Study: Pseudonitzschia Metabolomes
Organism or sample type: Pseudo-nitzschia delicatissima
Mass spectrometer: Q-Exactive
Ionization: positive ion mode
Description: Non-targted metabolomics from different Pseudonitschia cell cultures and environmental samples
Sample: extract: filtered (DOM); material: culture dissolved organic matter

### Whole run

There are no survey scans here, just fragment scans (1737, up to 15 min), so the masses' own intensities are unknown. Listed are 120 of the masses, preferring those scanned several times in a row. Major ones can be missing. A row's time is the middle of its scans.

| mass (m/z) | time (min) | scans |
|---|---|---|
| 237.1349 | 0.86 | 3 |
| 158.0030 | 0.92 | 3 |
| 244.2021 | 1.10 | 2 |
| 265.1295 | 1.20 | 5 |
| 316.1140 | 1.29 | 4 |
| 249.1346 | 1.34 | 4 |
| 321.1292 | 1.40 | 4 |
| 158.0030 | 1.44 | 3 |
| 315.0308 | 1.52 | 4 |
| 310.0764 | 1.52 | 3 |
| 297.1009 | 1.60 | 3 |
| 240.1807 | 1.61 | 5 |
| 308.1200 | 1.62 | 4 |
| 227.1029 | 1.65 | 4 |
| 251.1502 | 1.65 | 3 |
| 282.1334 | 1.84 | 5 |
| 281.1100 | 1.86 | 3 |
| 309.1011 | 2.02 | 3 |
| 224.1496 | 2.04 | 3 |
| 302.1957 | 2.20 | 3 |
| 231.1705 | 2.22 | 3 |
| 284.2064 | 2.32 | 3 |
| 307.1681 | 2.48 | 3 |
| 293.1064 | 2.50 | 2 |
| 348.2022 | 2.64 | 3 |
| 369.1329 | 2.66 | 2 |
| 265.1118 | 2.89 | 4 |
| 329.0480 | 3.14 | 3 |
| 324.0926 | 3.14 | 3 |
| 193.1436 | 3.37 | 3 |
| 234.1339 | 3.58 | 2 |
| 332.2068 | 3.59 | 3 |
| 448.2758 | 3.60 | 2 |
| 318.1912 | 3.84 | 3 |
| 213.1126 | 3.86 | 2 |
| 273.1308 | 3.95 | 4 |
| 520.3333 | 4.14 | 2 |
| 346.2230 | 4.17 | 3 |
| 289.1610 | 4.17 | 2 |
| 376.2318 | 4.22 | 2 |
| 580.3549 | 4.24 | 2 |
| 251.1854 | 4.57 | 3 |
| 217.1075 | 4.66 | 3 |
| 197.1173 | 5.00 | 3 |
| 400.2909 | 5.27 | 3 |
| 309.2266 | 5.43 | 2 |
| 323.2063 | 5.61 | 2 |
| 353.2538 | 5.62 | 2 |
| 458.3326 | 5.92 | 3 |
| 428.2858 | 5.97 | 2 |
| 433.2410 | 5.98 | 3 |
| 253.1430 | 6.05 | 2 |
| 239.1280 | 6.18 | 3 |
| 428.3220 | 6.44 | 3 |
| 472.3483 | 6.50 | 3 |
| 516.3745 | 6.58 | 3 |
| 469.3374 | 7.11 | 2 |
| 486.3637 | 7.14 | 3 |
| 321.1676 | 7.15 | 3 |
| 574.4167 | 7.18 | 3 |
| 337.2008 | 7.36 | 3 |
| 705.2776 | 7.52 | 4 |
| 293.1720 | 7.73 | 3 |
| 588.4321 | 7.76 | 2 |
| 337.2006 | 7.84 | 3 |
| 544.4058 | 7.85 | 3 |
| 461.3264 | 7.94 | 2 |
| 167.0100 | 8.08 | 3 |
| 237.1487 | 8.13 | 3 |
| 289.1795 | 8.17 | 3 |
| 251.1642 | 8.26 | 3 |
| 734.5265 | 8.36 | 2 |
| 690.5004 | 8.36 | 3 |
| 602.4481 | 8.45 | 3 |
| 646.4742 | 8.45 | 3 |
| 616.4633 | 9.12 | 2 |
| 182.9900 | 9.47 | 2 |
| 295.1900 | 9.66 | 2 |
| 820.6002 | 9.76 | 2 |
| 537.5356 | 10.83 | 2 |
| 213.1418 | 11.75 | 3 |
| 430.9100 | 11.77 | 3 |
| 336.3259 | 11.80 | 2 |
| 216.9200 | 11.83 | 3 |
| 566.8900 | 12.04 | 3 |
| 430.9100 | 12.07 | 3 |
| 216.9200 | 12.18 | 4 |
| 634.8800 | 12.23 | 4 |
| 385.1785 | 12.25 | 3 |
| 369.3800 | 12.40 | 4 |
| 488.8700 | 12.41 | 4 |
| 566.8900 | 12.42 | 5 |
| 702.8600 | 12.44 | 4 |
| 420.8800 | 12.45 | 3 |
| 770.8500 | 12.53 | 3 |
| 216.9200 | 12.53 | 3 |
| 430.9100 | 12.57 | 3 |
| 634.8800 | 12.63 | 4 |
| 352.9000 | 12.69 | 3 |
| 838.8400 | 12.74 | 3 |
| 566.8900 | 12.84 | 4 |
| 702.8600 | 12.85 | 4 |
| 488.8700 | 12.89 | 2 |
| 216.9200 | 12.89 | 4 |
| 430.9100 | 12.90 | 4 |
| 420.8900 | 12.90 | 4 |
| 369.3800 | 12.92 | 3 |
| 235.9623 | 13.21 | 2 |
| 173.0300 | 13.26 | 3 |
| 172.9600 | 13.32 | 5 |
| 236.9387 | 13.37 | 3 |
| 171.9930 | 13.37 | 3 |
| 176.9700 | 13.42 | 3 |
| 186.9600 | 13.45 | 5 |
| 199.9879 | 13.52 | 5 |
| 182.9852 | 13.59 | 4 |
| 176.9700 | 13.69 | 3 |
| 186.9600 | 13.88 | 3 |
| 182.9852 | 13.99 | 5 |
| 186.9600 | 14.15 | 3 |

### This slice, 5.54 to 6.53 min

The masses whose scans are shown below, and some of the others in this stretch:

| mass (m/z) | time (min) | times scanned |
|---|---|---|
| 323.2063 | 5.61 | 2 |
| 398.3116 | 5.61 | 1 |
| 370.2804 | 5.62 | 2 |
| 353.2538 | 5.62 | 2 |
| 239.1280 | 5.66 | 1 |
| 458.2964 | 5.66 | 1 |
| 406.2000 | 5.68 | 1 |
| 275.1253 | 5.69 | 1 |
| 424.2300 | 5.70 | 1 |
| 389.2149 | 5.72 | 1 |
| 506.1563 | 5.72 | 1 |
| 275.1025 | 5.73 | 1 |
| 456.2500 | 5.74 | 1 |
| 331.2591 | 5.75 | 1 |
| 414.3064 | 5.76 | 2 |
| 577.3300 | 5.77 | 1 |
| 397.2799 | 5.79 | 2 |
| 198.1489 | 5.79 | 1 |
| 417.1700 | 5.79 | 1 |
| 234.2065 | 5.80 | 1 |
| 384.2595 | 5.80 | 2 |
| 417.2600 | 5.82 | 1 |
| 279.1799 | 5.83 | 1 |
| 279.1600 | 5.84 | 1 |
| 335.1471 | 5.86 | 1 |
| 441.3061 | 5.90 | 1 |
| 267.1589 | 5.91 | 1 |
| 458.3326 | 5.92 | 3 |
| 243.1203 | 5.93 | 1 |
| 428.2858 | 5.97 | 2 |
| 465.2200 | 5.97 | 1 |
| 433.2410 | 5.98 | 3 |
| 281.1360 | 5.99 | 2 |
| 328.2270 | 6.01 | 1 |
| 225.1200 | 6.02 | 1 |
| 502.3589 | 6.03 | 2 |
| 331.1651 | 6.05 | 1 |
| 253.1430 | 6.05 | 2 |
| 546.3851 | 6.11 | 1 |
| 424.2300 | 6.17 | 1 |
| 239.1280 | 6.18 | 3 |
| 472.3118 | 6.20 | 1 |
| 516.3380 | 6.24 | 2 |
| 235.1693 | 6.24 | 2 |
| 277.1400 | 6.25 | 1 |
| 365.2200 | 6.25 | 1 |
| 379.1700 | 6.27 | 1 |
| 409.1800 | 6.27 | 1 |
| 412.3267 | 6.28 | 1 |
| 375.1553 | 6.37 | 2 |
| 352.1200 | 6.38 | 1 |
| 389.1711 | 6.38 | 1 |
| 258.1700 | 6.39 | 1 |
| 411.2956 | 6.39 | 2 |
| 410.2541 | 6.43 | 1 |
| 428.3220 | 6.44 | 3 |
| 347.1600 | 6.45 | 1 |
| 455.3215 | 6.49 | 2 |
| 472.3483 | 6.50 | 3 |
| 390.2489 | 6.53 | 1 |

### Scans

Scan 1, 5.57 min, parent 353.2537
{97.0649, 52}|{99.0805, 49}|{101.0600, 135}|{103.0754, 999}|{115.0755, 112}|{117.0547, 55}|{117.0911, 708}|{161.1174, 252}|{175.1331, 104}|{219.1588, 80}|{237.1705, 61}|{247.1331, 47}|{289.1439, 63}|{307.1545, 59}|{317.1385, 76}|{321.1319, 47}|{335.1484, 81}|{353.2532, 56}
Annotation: Likely formula C17H36O7 ([M+H]+, ion C17H37O7+). Confidence 0.97.
Peak formulas, by exact mass: 97.0649 C6H9O+ | 99.0805 C6H11O+ | 101.0600 C5H9O2+ | 103.0754 C5H11O2+ | 115.0755 C6H11O2+ | 117.0547 C5H9O3+ | 117.0911 C6H13O2+ | 161.1174 C8H17O3+ | 175.1331 C9H19O3+ | 219.1588 C11H23O4+ | 237.1705 C11H25O5+ | 353.2532 precursor

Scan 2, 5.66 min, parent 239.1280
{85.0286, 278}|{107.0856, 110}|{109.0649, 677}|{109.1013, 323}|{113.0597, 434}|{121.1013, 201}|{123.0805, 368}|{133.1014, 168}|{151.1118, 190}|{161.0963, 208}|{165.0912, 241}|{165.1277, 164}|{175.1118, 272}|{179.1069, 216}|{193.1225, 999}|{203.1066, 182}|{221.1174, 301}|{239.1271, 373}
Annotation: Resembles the [M+H]+ spectrum of a known compound (CC(C(=O)O)=C1CCC2(C)CCC(=O)C(C)C2C1=O, m/z 265.1434); the precursor differs by -C2H2. Ion C13H19O4+, neutral C13H18O4. The link is tentative.
Peak formulas, by exact mass: 107.0856 C8H11+ | 109.0649 C7H9O+ | 109.1013 C8H13+ | 121.1013 C9H13+ | 123.0805 C8H11O+ | 133.1014 C10H13+ | 151.1118 C10H15O+ | 161.0963 C11H13O+ | 165.0912 C10H13O2+ | 165.1277 C11H17O+ | 175.1118 C12H15O+ | 179.1069 C11H15O2+ | 193.1225 C12H17O2+ | 203.1066 C13H15O2+ | 221.1174 C13H17O3+ | 239.1271 precursor

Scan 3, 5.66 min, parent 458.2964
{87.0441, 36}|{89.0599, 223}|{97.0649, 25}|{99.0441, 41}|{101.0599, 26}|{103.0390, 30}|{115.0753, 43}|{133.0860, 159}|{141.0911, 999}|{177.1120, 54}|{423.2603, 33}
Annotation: Likely formula C20H40O10 ([M+NH4]+, ion C20H44NO10+). Confidence 0.88.
Peak formulas, by exact mass: 89.0599 C4H9O2+ | 99.0441 C5H7O2+ | 115.0753 C6H11O2+ | 133.0860 C6H13O3+ | 141.0911 C8H13O2+ | 177.1120 C8H17O4+

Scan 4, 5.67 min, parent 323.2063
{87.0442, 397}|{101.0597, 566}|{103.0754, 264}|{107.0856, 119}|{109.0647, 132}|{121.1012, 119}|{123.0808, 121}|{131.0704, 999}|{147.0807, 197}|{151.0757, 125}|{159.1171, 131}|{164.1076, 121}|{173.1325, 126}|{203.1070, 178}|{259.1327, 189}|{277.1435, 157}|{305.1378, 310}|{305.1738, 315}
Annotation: Ranked ion formulas (unconfirmed): C15H31O7+, score 0.18. By mass alone: 131.0704 C6H11O3+, 123.0808 C8H11O+, 121.1012 C9H13+, 107.0856 C8H11+, 103.0754 C5H11O2+, 101.0597 C5H9O2+, 87.0442 C4H7O2+.

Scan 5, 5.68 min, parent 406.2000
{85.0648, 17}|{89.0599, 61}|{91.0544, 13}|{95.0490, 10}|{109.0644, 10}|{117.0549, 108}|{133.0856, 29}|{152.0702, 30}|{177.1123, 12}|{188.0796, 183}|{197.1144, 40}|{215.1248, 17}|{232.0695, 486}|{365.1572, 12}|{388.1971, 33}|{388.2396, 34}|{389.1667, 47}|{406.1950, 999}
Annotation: By mass alone: 117.0549 C5H9O3+, 89.0599 C4H9O2+.

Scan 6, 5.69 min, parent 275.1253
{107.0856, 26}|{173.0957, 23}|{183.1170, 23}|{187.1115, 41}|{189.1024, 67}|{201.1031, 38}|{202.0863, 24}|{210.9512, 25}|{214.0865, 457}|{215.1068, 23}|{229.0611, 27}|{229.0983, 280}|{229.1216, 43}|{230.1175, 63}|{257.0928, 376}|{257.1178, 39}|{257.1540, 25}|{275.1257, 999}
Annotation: The ion is C14H20NaO4+. This ion alone may not settle the call. Much of the strong signal is not assigned to this ion.

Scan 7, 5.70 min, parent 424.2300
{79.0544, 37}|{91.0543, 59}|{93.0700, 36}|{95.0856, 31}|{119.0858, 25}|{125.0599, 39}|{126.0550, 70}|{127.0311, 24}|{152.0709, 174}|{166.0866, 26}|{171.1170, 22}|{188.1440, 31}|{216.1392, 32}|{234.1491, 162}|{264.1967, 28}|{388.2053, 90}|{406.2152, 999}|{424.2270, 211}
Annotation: By mass alone: 152.0709 C8H10NO2+, 126.0550 C6H8NO2+, 91.0543 C7H7+.

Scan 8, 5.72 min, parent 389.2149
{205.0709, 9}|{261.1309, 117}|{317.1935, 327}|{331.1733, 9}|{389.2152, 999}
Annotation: [M+Na]+ of C17H34O8; best candidate, uncertain: CCCCOCCOCCOCCOCCOCCOCCC(=O)O. Confidence 0.66.
Peak formulas, by exact mass: 261.1309 C10H22NaO6+ | 317.1935 C14H30NaO6+ | 389.2152 precursor
Structure candidates for C17H34O8 [M+Na]+, most likely first: 0.66 CCCCOCCOCCOCCOCCOCCOCCC(=O)O | 0.34 something else

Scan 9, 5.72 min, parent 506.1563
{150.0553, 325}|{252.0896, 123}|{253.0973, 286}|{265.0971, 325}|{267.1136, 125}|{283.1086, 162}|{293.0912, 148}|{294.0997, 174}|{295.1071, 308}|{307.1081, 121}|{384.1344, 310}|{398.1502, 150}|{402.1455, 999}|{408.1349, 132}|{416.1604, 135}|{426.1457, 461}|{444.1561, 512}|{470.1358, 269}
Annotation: Reads as metal adduct ion. Confidence 0.66.

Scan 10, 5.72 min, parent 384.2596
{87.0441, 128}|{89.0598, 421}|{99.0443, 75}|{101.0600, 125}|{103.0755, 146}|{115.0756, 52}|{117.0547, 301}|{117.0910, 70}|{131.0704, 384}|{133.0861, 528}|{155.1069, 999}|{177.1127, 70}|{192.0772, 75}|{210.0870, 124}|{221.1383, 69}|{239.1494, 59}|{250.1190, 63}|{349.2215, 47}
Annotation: Likely formula C17H34O8 ([M+NH4]+, ion C17H38NO8+). Confidence 0.94.
Peak formulas, by exact mass: 87.0441 C4H7O2+ | 89.0598 C4H9O2+ | 99.0443 C5H7O2+ | 101.0600 C5H9O2+ | 103.0755 C5H11O2+ | 115.0756 C6H11O2+ | 117.0547 C5H9O3+ | 117.0910 C6H13O2+ | 131.0704 C6H11O3+ | 133.0861 C6H13O3+ | 155.1069 C9H15O2+ | 177.1127 C8H17O4+ | 221.1383 C10H21O5+ | 239.1494 C10H23O6+ | 349.2215 C17H33O7+
Structure candidates for C17H34O8 [M+NH4]+, most likely first: 0.14 CCCCOC(=O)CCOCCOCCOCCOCCOCCO | 0.86 something else

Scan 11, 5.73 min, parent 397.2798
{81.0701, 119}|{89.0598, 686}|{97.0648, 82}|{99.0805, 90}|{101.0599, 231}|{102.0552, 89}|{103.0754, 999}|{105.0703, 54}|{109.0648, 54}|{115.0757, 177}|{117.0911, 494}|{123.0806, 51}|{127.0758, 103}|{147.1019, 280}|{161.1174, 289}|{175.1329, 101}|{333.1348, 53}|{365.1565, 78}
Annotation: Likely formula C19H40O8 ([M+H]+, ion C19H41O8+). Confidence 0.88. Class: Organooxygen compounds.
Peak formulas, by exact mass: 81.0701 C6H9+ | 89.0598 C4H9O2+ | 97.0648 C6H9O+ | 99.0805 C6H11O+ | 101.0599 C5H9O2+ | 103.0754 C5H11O2+ | 105.0703 C8H9+ | 109.0648 C7H9O+ | 115.0757 C6H11O2+ | 117.0911 C6H13O2+ | 123.0806 C8H11O+ | 127.0758 C7H11O2+ | 147.1019 C7H15O3+ | 161.1174 C8H17O3+ | 175.1329 C9H19O3+

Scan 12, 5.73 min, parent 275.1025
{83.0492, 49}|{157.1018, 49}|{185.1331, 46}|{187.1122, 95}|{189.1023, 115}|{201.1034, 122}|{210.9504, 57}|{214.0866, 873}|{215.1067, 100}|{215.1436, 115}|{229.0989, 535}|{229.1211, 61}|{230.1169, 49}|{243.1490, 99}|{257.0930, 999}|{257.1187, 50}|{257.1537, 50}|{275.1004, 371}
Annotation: Likely formula C14H14N2O4 ([M+H]+, ion C14H15N2O4+). Confidence 0.75.
Peak formulas, by exact mass: 83.0492 C5H7O+ | 157.1018 C12H13+ | 187.1122 C13H15O+ | 189.1023 C11H13N2O+ | 201.1034 C12H13N2O+ | 214.0866 C13H12NO2+ | 257.0930 C14H13N2O3+ | 275.1004 precursor

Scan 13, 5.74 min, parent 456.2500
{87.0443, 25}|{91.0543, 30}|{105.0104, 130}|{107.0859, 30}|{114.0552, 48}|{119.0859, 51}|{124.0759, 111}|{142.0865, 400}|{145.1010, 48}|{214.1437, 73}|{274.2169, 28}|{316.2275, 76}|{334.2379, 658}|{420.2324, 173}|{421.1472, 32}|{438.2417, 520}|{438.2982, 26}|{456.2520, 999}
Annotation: Best ion formula, uncertain: C25H34N3O5+. This scan alone may not settle the call.

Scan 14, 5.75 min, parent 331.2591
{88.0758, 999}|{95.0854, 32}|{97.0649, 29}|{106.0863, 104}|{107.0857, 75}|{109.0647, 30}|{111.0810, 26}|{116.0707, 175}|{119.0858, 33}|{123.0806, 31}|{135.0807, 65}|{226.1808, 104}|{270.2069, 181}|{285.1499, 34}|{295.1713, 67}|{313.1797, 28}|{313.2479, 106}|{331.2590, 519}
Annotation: Likely formula C17H34N2O4 ([M+H]+, ion C17H35N2O4+). Confidence 0.84.
Peak formulas, by exact mass: 88.0758 C4H10NO+ | 106.0863 C4H12NO2+ | 107.0857 C8H11+ | 116.0707 C5H10NO2+ | 135.0807 C9H11O+ | 226.1808 C13H24NO2+ | 270.2069 C15H28NO3+ | 313.2479 C17H33N2O3+ | 331.2590 precursor
Structure candidates for C17H34N2O4 [M+H]+, most likely first: 0.13 O=C(CCCCCCCCCCCC(=O)NCCO)NCCO (in silico) | 0.87 something else

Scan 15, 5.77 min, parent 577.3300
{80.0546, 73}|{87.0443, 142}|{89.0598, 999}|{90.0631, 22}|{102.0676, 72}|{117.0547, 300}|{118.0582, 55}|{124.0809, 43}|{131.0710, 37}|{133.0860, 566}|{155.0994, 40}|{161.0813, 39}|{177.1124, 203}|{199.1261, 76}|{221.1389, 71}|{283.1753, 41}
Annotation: By mass alone: 133.0860 C6H13O3+, 117.0547 C5H9O3+, 89.0598 C4H9O2+, 87.0443 C4H7O2+. Possible markers: 133.0860 (polyethylene glycol unit), 89.0598 (polyethylene glycol unit).

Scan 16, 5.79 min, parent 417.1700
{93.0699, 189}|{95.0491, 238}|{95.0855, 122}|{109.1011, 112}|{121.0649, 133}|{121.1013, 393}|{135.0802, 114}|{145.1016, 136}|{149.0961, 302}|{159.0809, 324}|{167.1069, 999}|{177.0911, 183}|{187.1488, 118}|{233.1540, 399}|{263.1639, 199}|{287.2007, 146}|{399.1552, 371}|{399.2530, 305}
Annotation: Ranked ion formulas (unconfirmed): C26H25O5+, score 0.69. If C26H25O5+: peaks explained: 187.1488 C14H19+, 177.0911 C11H13O2+, 167.1069 C10H15O2+, 159.0809 C11H11O+, 149.0961 C10H13O+, 145.1016 C11H13+, 135.0802 C9H11O+, 121.1013 C9H13+, 121.0649 C8H9O+, 109.1011 C8H13+, 95.0855 C7H11+, 95.0491 C6H7O+, 93.0699 C7H9+.

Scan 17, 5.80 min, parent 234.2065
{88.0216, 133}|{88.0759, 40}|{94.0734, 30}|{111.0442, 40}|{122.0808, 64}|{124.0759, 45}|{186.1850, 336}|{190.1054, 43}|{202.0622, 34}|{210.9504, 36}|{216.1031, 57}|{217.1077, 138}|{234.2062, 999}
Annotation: Likely formula C12H27NO3 ([M+H]+, ion C12H28NO3+).

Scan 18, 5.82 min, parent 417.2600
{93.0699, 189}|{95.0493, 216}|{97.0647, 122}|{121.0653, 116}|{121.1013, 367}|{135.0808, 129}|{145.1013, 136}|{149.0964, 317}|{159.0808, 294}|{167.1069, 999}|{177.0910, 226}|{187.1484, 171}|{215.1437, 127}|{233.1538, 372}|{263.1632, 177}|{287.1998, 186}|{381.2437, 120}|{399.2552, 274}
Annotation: Ranked ion formulas (unconfirmed): C23H38NaO5+, score 0.15. By mass alone: 149.0964 C10H13O+, 145.1013 C11H13+, 135.0808 C9H11O+, 121.1013 C9H13+, 121.0653 C8H9O+, 97.0647 C6H9O+, 95.0493 C6H7O+, 93.0699 C7H9+.

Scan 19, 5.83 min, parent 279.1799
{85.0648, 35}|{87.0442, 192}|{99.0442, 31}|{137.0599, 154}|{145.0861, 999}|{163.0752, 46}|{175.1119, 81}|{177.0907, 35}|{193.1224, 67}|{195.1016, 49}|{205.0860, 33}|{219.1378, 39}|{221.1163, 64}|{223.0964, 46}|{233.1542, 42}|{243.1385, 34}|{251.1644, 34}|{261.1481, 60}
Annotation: Likely formula C13H26O6 ([M+H]+, ion C13H27O6+). Confidence 0.85.
Peak formulas, by exact mass: 87.0442 C4H7O2+ | 137.0599 C8H9O2+ | 145.0861 C7H13O3+ | 163.0752 C10H11O2+ | 175.1119 C12H15O+ | 193.1224 C12H17O2+ | 195.1016 C11H15O3+

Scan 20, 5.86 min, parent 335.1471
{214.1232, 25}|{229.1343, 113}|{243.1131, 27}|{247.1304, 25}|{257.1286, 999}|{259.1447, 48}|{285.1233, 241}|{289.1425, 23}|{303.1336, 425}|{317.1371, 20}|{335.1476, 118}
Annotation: The ion is C16H24NaO6+. This scan alone may not settle the call. Much of the strong signal is not assigned to this ion.

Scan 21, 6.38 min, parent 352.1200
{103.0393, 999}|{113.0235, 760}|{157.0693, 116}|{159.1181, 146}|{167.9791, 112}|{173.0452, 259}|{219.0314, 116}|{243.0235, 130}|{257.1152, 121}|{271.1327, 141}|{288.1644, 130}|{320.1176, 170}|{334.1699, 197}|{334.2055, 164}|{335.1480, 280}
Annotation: By mass alone: 113.0235 C5H5O3+, 103.0393 C4H7O3+.

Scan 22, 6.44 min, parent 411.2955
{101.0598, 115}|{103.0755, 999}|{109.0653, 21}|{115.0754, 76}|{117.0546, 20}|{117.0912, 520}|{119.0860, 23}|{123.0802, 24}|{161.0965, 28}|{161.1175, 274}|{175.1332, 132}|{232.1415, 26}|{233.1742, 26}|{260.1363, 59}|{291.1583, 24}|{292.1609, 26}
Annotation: Likely formula C20H42O8 ([M+H]+, ion C20H43O8+). Confidence 0.94.
Peak formulas, by exact mass: 101.0598 C5H9O2+ | 103.0755 C5H11O2+ | 115.0754 C6H11O2+ | 117.0912 C6H13O2+ | 161.1175 C8H17O3+ | 175.1332 C9H19O3+

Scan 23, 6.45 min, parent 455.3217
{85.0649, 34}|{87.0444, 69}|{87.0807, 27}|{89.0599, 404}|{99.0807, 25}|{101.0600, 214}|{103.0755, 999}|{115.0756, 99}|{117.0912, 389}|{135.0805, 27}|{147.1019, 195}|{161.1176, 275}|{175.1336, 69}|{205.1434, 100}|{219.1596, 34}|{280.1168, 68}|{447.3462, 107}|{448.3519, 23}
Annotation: Likely formula C22H46O9 ([M+H]+, ion C22H47O9+). Confidence 0.97. Class: Organooxygen compounds.
Peak formulas, by exact mass: 87.0444 C4H7O2+ | 89.0599 C4H9O2+ | 101.0600 C5H9O2+ | 103.0755 C5H11O2+ | 115.0756 C6H11O2+ | 117.0912 C6H13O2+ | 147.1019 C7H15O3+ | 161.1176 C8H17O3+ | 175.1336 C9H19O3+ | 205.1434 C10H21O4+
Structure candidates for C22H46O9 [M+H]+, most likely first: 0.06 OCCCOCCCOCCCOCCCOCCCOCCCOCCOCCO (in silico) | 0.05 CC(CO)OCC(C)OCC(C)OCC(C)OCC(C)OCC(C)OCCOCCO (in silico) | 0.89 something else

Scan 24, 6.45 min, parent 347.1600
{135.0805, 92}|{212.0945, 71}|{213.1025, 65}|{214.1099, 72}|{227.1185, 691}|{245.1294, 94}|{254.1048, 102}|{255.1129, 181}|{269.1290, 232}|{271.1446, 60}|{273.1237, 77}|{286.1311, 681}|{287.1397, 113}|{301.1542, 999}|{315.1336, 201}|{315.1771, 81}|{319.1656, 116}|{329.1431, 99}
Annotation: Best ion formula, uncertain: C18H23N2O5+. Confidence 0.77.
Peak formulas, by exact mass: 135.0805 C9H11O+ | 213.1025 C13H13N2O+ | 227.1185 C14H15N2O+ | 245.1294 C14H17N2O2+ | 254.1048 C15H14N2O2+• | 255.1129 C15H15N2O2+ | 269.1290 C16H17N2O2+ | 271.1446 C16H19N2O2+ | 273.1237 C15H17N2O3+ | 286.1311 C16H18N2O3+• | 287.1397 C16H19N2O3+ | 301.1542 C17H21N2O3+ | 315.1336 C17H19N2O4+ | 319.1656 C17H23N2O4+

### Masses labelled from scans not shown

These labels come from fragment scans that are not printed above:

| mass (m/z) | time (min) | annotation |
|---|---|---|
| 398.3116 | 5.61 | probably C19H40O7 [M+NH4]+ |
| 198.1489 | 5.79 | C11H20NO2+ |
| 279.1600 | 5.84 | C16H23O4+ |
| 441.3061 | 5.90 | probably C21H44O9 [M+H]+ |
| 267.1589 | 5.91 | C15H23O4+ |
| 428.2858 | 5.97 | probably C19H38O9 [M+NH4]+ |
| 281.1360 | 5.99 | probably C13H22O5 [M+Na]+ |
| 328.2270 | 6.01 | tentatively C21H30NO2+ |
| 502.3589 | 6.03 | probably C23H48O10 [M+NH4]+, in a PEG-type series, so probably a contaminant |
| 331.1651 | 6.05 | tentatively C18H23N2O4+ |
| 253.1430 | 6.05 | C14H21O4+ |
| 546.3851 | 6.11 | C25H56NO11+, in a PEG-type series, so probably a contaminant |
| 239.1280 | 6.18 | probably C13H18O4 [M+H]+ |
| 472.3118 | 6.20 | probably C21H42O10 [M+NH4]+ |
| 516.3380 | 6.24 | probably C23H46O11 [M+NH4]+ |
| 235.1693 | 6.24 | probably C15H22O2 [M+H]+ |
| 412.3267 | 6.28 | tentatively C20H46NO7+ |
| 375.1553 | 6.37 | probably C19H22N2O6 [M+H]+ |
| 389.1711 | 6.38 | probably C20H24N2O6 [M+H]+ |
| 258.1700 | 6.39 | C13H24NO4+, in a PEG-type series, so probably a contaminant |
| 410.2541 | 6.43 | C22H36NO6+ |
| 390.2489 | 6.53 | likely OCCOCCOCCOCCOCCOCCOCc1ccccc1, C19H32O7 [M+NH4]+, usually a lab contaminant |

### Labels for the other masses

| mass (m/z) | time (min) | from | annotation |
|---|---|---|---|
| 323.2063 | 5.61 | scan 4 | no label |
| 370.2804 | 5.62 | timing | probably [M+NH4]+ of the molecule that gives 353.2538 (C17H36O7) |
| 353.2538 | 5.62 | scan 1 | probably C17H36O7 [M+H]+ |
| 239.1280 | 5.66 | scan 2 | probably C13H18O4 [M+H]+ |
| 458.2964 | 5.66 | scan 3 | probably C20H40O10 [M+NH4]+ |
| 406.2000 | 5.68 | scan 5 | no label |
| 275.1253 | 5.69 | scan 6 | probably C14H20NaO4+ (the spectrum may be mixed) |
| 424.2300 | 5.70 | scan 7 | no label |
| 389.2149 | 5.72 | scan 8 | tentatively CCCCOCCOCCOCCOCCOCCOCCC(=O)O, C17H34O8 [M+Na]+, usually a lab contaminant |
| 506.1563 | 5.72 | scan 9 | probably a metal adduct ion |
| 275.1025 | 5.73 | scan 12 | probably C14H14N2O4 [M+H]+ |
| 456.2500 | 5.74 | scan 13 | tentatively C25H34N3O5+ |
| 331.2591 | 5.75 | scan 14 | probably C17H34N2O4 [M+H]+ |
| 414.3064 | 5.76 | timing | probably [M+NH4]+ of the molecule that gives 397.2799 (C19H40O8) |
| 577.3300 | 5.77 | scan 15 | no label |
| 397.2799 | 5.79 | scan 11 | probably C19H40O8 [M+H]+ |
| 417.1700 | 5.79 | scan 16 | no label |
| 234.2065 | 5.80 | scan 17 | probably C12H27NO3 [M+H]+ |
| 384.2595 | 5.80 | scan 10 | probably C17H34O8 [M+NH4]+ |
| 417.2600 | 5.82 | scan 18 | no label |
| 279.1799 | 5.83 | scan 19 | probably C13H26O6 [M+H]+ |
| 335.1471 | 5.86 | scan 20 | probably C16H24NaO6+ (the spectrum may be mixed) |
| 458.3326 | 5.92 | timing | probably [M+NH4]+ of the molecule that gives 441.3061 (C21H44O9) |
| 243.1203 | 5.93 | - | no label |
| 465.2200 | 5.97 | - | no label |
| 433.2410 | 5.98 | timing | probably [M+Na]+ of the molecule that gives 428.2858 (C19H38O9) |
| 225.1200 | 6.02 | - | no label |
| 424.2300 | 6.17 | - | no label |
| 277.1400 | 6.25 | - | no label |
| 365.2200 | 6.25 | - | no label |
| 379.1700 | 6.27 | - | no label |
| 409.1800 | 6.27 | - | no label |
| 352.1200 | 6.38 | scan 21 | no label |
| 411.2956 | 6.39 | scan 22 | probably C20H42O8 [M+H]+ |
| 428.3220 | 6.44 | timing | probably [M+NH4]+ of the molecule that gives 411.2956 (C20H42O8) |
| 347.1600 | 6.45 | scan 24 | tentatively C18H23N2O5+ |
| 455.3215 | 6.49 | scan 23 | probably C22H46O9 [M+H]+ |
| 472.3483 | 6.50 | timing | probably [M+NH4]+ of the molecule that gives 455.3215 (C22H46O9) |

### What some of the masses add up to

- At 5.62 min, 2 masses probably come from one molecule, C17H36O7: 353.2538 [M+H]+ and 370.2804 [M+NH4]+.
- At 5.79 min, 2 masses probably come from one molecule, C19H40O8: 397.2799 [M+H]+ and 414.3064 [M+NH4]+.
- At 5.90 min, 2 masses probably come from one molecule, C21H44O9: 441.3061 [M+H]+ and 458.3326 [M+NH4]+.
- At 5.97 min, 2 masses probably come from one molecule, C19H38O9: 428.2858 [M+NH4]+ and 433.2410 [M+Na]+.
- At 6.39 min, 2 masses probably come from one molecule, C20H42O8: 411.2956 [M+H]+ and 428.3220 [M+NH4]+.
- At 6.49 min, 2 masses probably come from one molecule, C22H46O9: 455.3215 [M+H]+ and 472.3483 [M+NH4]+.